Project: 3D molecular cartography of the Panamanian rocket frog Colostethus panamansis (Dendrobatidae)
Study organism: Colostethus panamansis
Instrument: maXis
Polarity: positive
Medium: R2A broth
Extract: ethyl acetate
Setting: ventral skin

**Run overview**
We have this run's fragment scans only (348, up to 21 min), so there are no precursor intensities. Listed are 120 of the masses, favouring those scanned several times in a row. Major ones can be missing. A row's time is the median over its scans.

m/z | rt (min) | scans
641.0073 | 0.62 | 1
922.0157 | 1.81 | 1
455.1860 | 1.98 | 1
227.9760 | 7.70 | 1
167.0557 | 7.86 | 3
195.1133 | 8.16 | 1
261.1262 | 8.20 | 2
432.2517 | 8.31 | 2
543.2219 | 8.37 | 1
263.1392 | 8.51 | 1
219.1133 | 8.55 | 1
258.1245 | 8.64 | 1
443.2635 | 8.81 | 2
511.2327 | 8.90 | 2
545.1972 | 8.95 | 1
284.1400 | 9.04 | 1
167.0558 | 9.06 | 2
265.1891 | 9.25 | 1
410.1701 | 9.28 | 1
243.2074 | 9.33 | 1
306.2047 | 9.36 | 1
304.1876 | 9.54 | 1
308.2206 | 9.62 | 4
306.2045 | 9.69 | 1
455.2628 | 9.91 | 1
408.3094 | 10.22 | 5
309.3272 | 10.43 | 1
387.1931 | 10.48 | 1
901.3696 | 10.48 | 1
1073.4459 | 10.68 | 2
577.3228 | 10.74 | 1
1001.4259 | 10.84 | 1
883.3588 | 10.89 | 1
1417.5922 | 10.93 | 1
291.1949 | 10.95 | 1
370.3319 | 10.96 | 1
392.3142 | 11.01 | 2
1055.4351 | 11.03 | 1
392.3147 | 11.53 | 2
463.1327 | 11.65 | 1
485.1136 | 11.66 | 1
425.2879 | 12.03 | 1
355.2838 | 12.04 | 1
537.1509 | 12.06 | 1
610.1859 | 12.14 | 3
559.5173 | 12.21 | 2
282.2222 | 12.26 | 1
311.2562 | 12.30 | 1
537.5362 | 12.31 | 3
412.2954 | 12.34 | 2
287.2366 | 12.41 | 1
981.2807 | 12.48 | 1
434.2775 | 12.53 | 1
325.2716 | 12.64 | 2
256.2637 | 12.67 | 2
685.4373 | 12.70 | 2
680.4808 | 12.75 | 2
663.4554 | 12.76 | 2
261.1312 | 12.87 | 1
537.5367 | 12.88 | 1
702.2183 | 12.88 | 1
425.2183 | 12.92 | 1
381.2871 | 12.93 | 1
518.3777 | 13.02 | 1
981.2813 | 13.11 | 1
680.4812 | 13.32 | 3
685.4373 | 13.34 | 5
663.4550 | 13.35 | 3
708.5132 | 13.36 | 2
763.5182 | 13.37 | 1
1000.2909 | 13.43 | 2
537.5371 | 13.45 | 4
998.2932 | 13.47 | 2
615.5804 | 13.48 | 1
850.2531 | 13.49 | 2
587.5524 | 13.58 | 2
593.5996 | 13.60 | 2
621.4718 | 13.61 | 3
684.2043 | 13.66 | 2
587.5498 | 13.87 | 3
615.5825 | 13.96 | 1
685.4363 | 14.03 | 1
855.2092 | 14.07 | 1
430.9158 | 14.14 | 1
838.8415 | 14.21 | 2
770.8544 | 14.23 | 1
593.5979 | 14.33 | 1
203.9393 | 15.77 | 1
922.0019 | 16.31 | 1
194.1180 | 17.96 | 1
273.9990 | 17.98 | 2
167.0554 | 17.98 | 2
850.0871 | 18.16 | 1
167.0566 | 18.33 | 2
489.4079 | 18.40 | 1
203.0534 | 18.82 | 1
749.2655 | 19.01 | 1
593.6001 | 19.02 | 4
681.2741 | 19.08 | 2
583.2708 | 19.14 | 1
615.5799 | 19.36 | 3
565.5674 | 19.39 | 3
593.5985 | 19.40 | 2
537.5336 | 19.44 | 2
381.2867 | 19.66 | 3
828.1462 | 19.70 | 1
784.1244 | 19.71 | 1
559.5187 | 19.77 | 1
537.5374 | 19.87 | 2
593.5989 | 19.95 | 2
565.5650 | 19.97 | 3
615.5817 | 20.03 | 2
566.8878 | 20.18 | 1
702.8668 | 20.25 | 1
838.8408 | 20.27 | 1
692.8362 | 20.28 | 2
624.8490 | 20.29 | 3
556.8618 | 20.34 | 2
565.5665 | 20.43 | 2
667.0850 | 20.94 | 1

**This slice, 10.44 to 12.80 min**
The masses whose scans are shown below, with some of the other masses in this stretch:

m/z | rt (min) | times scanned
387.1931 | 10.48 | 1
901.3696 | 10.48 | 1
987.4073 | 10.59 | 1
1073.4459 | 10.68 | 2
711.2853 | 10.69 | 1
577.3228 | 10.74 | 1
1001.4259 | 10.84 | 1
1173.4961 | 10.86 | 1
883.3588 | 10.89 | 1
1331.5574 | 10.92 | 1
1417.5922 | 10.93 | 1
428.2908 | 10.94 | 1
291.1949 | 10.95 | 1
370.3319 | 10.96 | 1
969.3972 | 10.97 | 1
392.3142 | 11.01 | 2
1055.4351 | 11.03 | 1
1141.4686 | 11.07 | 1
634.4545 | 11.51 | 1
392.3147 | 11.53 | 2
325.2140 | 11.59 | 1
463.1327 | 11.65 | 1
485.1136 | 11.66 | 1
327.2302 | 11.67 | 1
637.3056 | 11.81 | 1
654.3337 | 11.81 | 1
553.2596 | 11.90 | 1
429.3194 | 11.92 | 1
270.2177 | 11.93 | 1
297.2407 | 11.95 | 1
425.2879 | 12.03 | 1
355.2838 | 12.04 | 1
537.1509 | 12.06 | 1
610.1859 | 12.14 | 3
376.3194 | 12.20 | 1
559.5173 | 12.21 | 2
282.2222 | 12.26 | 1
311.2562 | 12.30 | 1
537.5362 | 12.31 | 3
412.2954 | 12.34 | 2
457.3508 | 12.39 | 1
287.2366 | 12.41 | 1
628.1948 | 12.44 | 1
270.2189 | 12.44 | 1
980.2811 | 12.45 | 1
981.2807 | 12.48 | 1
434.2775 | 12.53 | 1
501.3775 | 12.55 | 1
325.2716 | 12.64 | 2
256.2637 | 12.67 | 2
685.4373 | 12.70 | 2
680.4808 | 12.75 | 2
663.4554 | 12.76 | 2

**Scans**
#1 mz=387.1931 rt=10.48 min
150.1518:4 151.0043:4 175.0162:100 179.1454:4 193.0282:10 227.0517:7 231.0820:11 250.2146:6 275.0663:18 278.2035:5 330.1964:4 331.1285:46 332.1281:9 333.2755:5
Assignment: Tentative composition C19H32O6P+. Estimated probability 0.66.
Ranked candidates for C19H31O6P [M+H]+:
  CC(C)(C)c1ccc(OP2(=O)OCC(CO)(CO)CO2)c(C(C)(C)C)c1 (in silico) (18%)
  other (82%)
Peak formulas, by exact mass:
  m/z 275.0663 C11H16O6P+
  m/z 331.1285 C15H24O6P+ (loss of C4H8)

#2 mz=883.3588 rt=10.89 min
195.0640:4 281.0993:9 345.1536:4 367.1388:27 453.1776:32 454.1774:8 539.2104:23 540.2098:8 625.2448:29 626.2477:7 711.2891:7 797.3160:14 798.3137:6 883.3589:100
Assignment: Tentative composition C40H60NaO20+. Estimated probability 0.89. Class: Carboxylic acids and derivatives.

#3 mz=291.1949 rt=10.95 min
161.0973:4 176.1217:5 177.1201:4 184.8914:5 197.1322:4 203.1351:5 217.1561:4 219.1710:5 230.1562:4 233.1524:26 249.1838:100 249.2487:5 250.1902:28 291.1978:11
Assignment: Tentative composition C18H27O3+. This scan alone may not settle the call. Estimated probability 0.77.
Ranked candidates for C18H26O3 [M+H]+:
  Octinoxate, CCCCC(CC)COC(=O)C=Cc1ccc(OC)cc1 (31%)
  other (69%)
Peak formulas, by exact mass:
  m/z 161.0973 C11H13O+
  m/z 197.1322 C15H17+
  m/z 233.1524 C15H21O2+ (loss of C3H6O)
  m/z 249.1838 C16H25O2+ (loss of C2H2O)
  m/z 291.1978 C18H27O3+ (precursor)

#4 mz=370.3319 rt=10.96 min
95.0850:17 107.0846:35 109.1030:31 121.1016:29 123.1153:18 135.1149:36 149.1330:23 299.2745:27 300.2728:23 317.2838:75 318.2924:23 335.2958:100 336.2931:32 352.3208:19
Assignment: The ion is C22H44NO3+. Estimated probability 0.91.
Peak formulas, by exact mass:
  m/z 95.0850 C7H11+
  m/z 107.0846 C8H11+
  m/z 109.1030 C8H13+
  m/z 121.1016 C9H13+
  m/z 123.1153 C9H15+
  m/z 149.1330 C11H17+
  m/z 299.2745 C22H35+
  m/z 317.2838 C22H37O+ (loss of 2 H2O + NH3)
  m/z 335.2958 C22H39O2+ (loss of H2O + NH3)
  m/z 336.2931 C21H38NO2+
  m/z 352.3208 C22H42NO2+ (loss of H2O)

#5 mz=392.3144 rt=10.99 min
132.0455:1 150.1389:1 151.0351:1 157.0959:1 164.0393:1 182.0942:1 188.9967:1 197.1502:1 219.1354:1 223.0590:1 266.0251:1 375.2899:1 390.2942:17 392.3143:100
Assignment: Tentative composition C22H43NNaO3+. This ion alone may not settle the call.

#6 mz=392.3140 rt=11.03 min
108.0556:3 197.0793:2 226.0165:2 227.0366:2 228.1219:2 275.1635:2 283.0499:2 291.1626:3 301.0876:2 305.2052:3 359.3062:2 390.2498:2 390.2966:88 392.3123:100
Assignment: Tentative composition C22H43NNaO3+. This ion alone may not settle the call.

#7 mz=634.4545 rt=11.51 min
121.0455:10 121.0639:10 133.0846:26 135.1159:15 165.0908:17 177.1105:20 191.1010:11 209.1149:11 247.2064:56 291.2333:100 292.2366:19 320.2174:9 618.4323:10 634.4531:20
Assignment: [M+NH4]+ of C33H60O10, probably Nonoxynol-9, CCCCCCCCCc1ccc(OCCOCCOCCOCCOCCOCCOCCOCCOCCO)cc1. Estimated probability 0.78.
Ranked candidates for C33H60O10 [M+NH4]+:
  Nonoxynol-9, CCCCCCCCCc1ccc(OCCOCCOCCOCCOCCOCCOCCOCCOCCO)cc1 (78%)
  CCCCCCCCCc1ccccc1OCCOCCOCCOCCOCCOCCOCCOCCOCCO (5%)
  CCCCCCC(C)(C)c1ccc(OCCOCCOCCOCCOCCOCCOCCOCCOCCO)cc1 (5%)
  CCC(C)CCC(CC)c1ccc(OCCOCCOCCOCCOCCOCCOCCOCCOCCO)cc1 (5%)
  CCC(C)CC(C)(CC)c1ccc(OCCOCCOCCOCCOCCOCCOCCOCCOCCO)cc1 (4%)
  other (3%)
Peak formulas, by exact mass:
  m/z 121.0639 C8H9O+
  m/z 133.0846 C6H13O3+ from *CCOCCOCCO
  m/z 135.1159 C10H15+
  m/z 165.0908 C10H13O2+
  m/z 177.1105 C8H17O4+ from *CCOCCOCCOCCO
  m/z 209.1149 C12H17O3+
  m/z 247.2064 C17H27O+ from *CCOc1ccc(CCCCCCCCC)cc1
  m/z 291.2333 C19H31O2+ from *CCOCCOc1ccc(CCCCCCCCC)cc1
  m/z 634.4531 C33H64NO10+ (precursor)

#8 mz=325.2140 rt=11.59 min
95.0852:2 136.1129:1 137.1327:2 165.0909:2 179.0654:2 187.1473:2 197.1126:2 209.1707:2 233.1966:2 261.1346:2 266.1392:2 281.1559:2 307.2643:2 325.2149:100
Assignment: The ion is C20H30NaO2+. This ion alone may not settle the call.

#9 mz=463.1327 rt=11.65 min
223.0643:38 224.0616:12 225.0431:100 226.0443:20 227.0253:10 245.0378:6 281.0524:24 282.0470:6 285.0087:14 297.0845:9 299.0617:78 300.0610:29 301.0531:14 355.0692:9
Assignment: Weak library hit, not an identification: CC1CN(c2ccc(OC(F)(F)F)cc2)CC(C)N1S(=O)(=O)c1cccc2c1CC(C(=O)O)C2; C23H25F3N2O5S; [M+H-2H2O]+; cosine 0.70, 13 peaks.

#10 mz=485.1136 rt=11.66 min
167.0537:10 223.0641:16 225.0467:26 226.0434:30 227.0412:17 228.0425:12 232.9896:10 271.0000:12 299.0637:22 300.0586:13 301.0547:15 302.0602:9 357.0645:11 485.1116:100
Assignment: Reads as siloxane background ion. Estimated probability 0.90.

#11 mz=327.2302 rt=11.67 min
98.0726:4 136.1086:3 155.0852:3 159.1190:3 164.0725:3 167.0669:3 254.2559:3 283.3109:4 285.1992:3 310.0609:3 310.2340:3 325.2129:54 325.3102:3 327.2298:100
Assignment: The ion is C20H32NaO2+. This ion alone may not settle the call.

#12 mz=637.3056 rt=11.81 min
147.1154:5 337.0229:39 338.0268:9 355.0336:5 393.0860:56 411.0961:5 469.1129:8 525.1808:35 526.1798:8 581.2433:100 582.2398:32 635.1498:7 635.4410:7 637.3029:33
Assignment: Tentative composition C33H51O8P2+. Estimated probability 0.58.
Ranked candidates for C33H50O8P2 [M+H]+:
  CC(C)(C)c1ccc(OP2(=O)OCC3(CO2)COP(=O)(Oc2ccc(C(C)(C)C)cc2C(C)(C)C)OC3)c(C(C)(C)C)c1 (47%)
  other (53%)
Peak formulas, by exact mass:
  m/z 147.1154 C11H15+
  m/z 393.0860 C15H23O8P2+
  m/z 469.1129 C21H27O8P2+
  m/z 525.1808 C25H35O8P2+
  m/z 581.2433 C29H43O8P2+ (loss of C4H8)
  m/z 637.3029 C33H51O8P2+ (precursor)

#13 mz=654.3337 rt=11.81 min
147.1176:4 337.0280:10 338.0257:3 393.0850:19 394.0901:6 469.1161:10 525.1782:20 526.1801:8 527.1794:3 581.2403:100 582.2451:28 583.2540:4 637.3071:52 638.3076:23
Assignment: Formula candidates: C42H44N3O4+ 0.18. Losses from the precursor: NH3 to 637.3071.

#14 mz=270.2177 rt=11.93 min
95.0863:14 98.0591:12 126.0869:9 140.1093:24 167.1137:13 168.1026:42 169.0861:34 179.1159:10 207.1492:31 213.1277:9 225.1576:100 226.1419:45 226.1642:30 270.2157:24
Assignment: Tentative composition C14H28N3O2+. Estimated probability 0.86.
Peak formulas, by exact mass:
  m/z 95.0863 C7H11+
  m/z 98.0591 C5H8NO+
  m/z 168.1026 C9H14NO2+
  m/z 207.1492 C12H19N2O+
  m/z 225.1576 C12H21N2O2+ (loss of C2H7N)
  m/z 270.2157 C14H28N3O2+ (precursor)

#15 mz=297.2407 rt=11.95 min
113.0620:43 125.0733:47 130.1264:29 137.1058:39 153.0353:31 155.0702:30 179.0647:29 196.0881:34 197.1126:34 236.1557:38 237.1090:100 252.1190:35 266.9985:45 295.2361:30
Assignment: No confident match or formula.

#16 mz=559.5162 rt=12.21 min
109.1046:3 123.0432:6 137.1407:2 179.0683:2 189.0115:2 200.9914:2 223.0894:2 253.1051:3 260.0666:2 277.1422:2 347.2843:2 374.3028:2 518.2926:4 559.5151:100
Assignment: The ion is C34H68N2NaO2+. This ion alone may not settle the call.

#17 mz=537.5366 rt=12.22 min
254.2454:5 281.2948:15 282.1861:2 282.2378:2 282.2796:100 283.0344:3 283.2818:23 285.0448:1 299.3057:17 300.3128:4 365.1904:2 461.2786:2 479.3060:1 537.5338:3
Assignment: [M+H]+ of C34H68N2O2; a weak lead is N-[2-(hexadecanoylamino)ethyl]hexadecanamide, CCCCCCCCCCCCCCCC(=O)NCCNC(=O)CCCCCCCCCCCCCCC or something close to it. Estimated probability 0.66.
Peak formulas, by exact mass:
  m/z 254.2454 C16H32NO+
  m/z 281.2948 C18H37N2+
  m/z 282.2796 C18H36NO+
  m/z 299.3057 C18H39N2O+
  m/z 537.5338 C34H69N2O2+ (precursor)

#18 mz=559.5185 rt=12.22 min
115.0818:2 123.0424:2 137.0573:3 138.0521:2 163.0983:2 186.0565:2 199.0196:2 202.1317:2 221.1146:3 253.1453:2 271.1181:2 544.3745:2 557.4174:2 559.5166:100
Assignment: The ion is C34H68N2NaO2+. This ion alone may not settle the call.

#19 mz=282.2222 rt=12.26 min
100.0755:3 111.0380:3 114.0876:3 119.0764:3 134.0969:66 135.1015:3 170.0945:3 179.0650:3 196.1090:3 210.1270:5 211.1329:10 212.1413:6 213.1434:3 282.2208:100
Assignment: C20H28N+; most likely C20H27N as [M+H]+. No structure assigned. This scan alone may not settle the call. Estimated probability 0.77.
Ranked candidates for C20H27N [M+H]+:
  N-phenyl-4-(2,4,4-trimethylpentan-2-yl)aniline, CC(C)(C)CC(C)(C)c1ccc(Nc2ccccc2)cc1 (28%)
  DBDPA, CC(C)(C)c1ccc(Nc2ccc(C(C)(C)C)cc2)cc1 (17%)
  other (55%)
Peak formulas, by exact mass:
  m/z 134.0969 C9H12N+
  m/z 170.0945 C12H12N+
  m/z 210.1270 C15H16N+ (loss of C5H12)
  m/z 212.1413 C15H18N+ (loss of C5H10)
  m/z 282.2208 C20H28N+ (precursor)

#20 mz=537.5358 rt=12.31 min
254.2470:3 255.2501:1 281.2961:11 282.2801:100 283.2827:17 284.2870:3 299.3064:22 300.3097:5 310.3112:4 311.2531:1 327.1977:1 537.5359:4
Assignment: [M+H]+ of C34H68N2O2; a weak lead is N-[2-(hexadecanoylamino)ethyl]hexadecanamide, CCCCCCCCCCCCCCCC(=O)NCCNC(=O)CCCCCCCCCCCCCCC or something close to it. Estimated probability 0.68.
Peak formulas, by exact mass:
  m/z 281.2961 C18H37N2+
  m/z 282.2801 C18H36NO+
  m/z 299.3064 C18H39N2O+
  m/z 537.5359 C34H69N2O2+ (precursor)

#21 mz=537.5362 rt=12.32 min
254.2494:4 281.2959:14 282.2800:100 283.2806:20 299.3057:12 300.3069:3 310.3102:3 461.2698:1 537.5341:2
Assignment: [M+H]+ of C34H68N2O2; a weak lead is N-[2-(hexadecanoylamino)ethyl]hexadecanamide, CCCCCCCCCCCCCCCC(=O)NCCNC(=O)CCCCCCCCCCCCCCC or something close to it. Estimated probability 0.68.
Peak formulas, by exact mass:
  m/z 281.2959 C18H37N2+
  m/z 282.2800 C18H36NO+
  m/z 299.3057 C18H39N2O+
  m/z 537.5341 C34H69N2O2+ (precursor)

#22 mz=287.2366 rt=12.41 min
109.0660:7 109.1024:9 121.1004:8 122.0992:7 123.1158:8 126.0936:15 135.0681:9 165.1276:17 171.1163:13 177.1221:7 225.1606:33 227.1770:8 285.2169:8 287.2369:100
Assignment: Tentative composition C20H31O+.

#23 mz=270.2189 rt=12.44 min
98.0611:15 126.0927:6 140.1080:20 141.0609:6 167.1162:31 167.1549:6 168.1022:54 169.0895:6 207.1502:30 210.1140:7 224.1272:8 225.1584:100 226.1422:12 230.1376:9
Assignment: C14H28N3O2+; most likely C14H27N3O2 as [M+H]+. No structure assigned. Estimated probability 0.85.
Peak formulas, by exact mass:
  m/z 98.0611 C5H8NO+
  m/z 126.0927 C7H12NO+
  m/z 140.1080 C8H14NO+
  m/z 167.1162 C9H15N2O+
  m/z 167.1549 C10H19N2+
  m/z 168.1022 C9H14NO2+
  m/z 207.1502 C12H19N2O+
  m/z 225.1584 C12H21N2O2+ (loss of C2H7N)

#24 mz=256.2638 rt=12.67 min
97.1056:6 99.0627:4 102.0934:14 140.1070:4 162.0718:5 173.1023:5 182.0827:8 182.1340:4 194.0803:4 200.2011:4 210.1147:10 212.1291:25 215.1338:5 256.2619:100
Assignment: Losses from the precursor: C4H8 to 200.2011.

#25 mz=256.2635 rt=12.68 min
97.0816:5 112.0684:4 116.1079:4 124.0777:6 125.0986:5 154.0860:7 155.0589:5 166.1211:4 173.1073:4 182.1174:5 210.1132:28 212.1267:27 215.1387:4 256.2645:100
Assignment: No annotation.

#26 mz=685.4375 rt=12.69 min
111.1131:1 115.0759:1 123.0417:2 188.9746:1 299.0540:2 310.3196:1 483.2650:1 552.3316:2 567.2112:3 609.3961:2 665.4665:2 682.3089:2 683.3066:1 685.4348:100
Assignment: Tentative composition C42H63NaO4P+. This ion alone may not settle the call.

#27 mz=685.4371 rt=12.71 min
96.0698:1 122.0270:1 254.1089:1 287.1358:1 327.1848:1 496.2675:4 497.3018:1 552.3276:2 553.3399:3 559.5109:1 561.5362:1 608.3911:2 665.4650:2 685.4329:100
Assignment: Tentative composition C42H63NaO4P+. This ion alone may not settle the call.

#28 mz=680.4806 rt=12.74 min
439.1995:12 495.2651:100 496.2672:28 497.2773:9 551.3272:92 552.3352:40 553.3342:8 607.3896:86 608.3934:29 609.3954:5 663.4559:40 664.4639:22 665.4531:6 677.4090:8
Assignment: Tentative composition C42H67NO4P+. Estimated probability 0.86. Class: Organic phosphoric acids and derivatives.
Peak formulas, by exact mass:
  m/z 439.1995 C26H32O4P+
  m/z 495.2651 C30H40O4P+
  m/z 497.2773 C30H42O4P+
  m/z 551.3272 C34H48O4P+
  m/z 607.3896 C38H56O4P+ (loss of C4H11N)
  m/z 663.4559 C42H64O4P+ (loss of NH3)

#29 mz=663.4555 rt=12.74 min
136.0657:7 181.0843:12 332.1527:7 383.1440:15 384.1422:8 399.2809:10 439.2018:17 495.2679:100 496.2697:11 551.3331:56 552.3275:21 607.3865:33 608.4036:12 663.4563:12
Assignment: [M+H]+ of C42H63O4P; best candidate, uncertain: Tris(2,4-di-tert-butylphenyl)phosphate, CC(C)(C)c1ccc(OP(=O)(Oc2ccc(C(C)(C)C)cc2C(C)(C)C)Oc2ccc(C(C)(C)C)cc2C(C)(C)C)c(C(C)(C)C)c1. Estimated probability 0.52.
Ranked candidates for C42H63O4P [M+H]+:
  Tris(2,4-di-tert-butylphenyl)phosphate, CC(C)(C)c1ccc(OP(=O)(Oc2ccc(C(C)(C)C)cc2C(C)(C)C)Oc2ccc(C(C)(C)C)cc2C(C)(C)C)c(C(C)(C)C)c1 (52%)
  tris(3,4-ditert-butylphenyl) phosphate, CC(C)(C)c1ccc(OP(=O)(Oc2ccc(C(C)(C)C)c(C(C)(C)C)c2)Oc2ccc(C(C)(C)C)c(C(C)(C)C)c2)cc1C(C)(C)C (3%)
  tris(3,5-ditert-butylphenyl) phosphate, CC(C)(C)c1cc(OP(=O)(Oc2cc(C(C)(C)C)cc(C(C)(C)C)c2)Oc2cc(C(C)(C)C)cc(C(C)(C)C)c2)cc(C(C)(C)C)c1 (3%)
  tris(2,6-ditert-butylphenyl) phosphate, CC(C)(C)c1cccc(C(C)(C)C)c1OP(=O)(Oc1c(C(C)(C)C)cccc1C(C)(C)C)Oc1c(C(C)(C)C)cccc1C(C)(C)C (3%)
  tris[3,5-di(butan-2-yl)phenyl] phosphate, CCC(C)c1cc(OP(=O)(Oc2cc(C(C)CC)cc(C(C)CC)c2)Oc2cc(C(C)CC)cc(C(C)CC)c2)cc(C(C)CC)c1 (3%)
  other (36%)
Peak formulas, by exact mass:
  m/z 383.1440 C22H24O4P+
  m/z 439.2018 C26H32O4P+
  m/z 495.2679 C30H40O4P+
  m/z 551.3331 C34H48O4P+
  m/z 607.3865 C38H56O4P+ (loss of C4H8)
  m/z 663.4563 C42H64O4P+ (precursor)

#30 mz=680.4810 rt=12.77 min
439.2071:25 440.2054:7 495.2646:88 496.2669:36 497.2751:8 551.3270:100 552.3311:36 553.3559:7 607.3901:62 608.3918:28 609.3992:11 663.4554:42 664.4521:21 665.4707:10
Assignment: Comes out with scan 29, and the two masses fit one molecule, C42H63O4P, as [M+H]+ there and [M+NH4]+ here. The ion is then C42H67NO4P+.
Peak formulas, by exact mass:
  m/z 439.2071 C26H32O4P+
  m/z 495.2646 C30H40O4P+
  m/z 551.3270 C34H48O4P+
  m/z 607.3901 C38H56O4P+ (loss of C4H11N)
  m/z 663.4554 C42H64O4P+ (loss of NH3)
  m/z 664.4521 C41H63NO4P+ (loss of CH4)

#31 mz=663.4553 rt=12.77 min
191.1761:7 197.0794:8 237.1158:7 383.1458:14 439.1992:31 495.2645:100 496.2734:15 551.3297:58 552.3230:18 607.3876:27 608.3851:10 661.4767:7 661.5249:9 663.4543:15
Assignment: [M+H]+ of C42H63O4P; best candidate, uncertain: Tris(2,4-di-tert-butylphenyl)phosphate, CC(C)(C)c1ccc(OP(=O)(Oc2ccc(C(C)(C)C)cc2C(C)(C)C)Oc2ccc(C(C)(C)C)cc2C(C)(C)C)c(C(C)(C)C)c1. Estimated probability 0.60.
Ranked candidates for C42H63O4P [M+H]+:
  Tris(2,4-di-tert-butylphenyl)phosphate, CC(C)(C)c1ccc(OP(=O)(Oc2ccc(C(C)(C)C)cc2C(C)(C)C)Oc2ccc(C(C)(C)C)cc2C(C)(C)C)c(C(C)(C)C)c1 (60%)
  tris(2,5-ditert-butylphenyl) phosphate, CC(C)(C)c1ccc(C(C)(C)C)c(OP(=O)(Oc2cc(C(C)(C)C)ccc2C(C)(C)C)Oc2cc(C(C)(C)C)ccc2C(C)(C)C)c1 (3%)
  other (37%)
Peak formulas, by exact mass:
  m/z 439.1992 C26H32O4P+
  m/z 495.2645 C30H40O4P+
  m/z 551.3297 C34H48O4P+
  m/z 607.3876 C38H56O4P+ (loss of C4H8)
  m/z 663.4543 C42H64O4P+ (precursor)

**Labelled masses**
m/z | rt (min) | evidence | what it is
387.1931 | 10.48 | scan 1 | tentatively C19H32O6P+
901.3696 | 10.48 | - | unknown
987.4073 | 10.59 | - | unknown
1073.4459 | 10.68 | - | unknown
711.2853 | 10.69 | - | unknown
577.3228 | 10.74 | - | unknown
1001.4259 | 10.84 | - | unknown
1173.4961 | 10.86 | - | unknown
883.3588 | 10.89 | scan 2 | tentatively C40H60NaO20+
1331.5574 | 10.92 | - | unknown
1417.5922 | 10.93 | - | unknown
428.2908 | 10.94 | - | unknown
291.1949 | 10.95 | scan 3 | tentatively C18H27O3+
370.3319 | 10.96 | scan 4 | C22H44NO3+
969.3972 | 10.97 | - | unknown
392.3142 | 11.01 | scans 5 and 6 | tentatively C22H43NNaO3+
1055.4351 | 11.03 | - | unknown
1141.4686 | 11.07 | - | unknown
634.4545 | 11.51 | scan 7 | likely Nonoxynol-9, C33H60O10 [M+NH4]+, usually a lab contaminant
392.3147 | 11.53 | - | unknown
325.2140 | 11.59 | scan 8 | probably C20H30NaO2+
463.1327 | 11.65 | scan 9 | unknown
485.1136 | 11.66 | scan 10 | probably a siloxane background ion
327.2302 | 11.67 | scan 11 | probably C20H32NaO2+
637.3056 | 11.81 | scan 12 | tentatively C33H51O8P2+
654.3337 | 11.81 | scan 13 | unknown
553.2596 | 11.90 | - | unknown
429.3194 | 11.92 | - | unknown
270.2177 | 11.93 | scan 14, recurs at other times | tentatively C14H28N3O2+ (perhaps background, or a peak's tail)
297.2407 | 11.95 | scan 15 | unknown
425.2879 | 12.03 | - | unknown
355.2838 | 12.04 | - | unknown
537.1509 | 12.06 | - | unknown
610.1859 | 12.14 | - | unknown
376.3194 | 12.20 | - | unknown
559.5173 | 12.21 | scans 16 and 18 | probably C34H68N2NaO2+
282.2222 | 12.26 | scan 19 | probably C20H27N [M+H]+
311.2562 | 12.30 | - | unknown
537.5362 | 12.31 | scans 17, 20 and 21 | tentatively N-[2-(hexadecanoylamino)ethyl]hexadecanamide or an isomer, C34H68N2O2 [M+H]+, usually a lab contaminant
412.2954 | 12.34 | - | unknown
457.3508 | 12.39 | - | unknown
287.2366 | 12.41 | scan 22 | tentatively C20H31O+
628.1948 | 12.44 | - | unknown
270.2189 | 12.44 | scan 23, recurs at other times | probably C14H27N3O2 [M+H]+ (perhaps background, or a peak's tail)
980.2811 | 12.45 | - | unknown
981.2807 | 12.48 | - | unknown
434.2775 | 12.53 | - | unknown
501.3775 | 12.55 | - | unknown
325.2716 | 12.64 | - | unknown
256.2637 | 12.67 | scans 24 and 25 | unknown
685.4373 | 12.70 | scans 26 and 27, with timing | probably [M+Na]+ of the molecule that gives 663.4554 (tentatively Tris(2,4-di-tert-butylphenyl)phosphate), usually a lab contaminant
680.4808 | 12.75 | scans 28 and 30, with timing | probably [M+NH4]+ of the molecule that gives 663.4554 (tentatively Tris(2,4-di-tert-butylphenyl)phosphate), usually a lab contaminant
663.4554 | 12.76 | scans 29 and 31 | tentatively Tris(2,4-di-tert-butylphenyl)phosphate, C42H63O4P [M+H]+, usually a lab contaminant

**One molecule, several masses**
- At 12.76 min, 3 masses probably come from one molecule, tentatively Tris(2,4-di-tert-butylphenyl)phosphate (C42H63O4P), usually a lab contaminant: 663.4554 [M+H]+, 685.4373 [M+Na]+ and 680.4808 [M+NH4]+.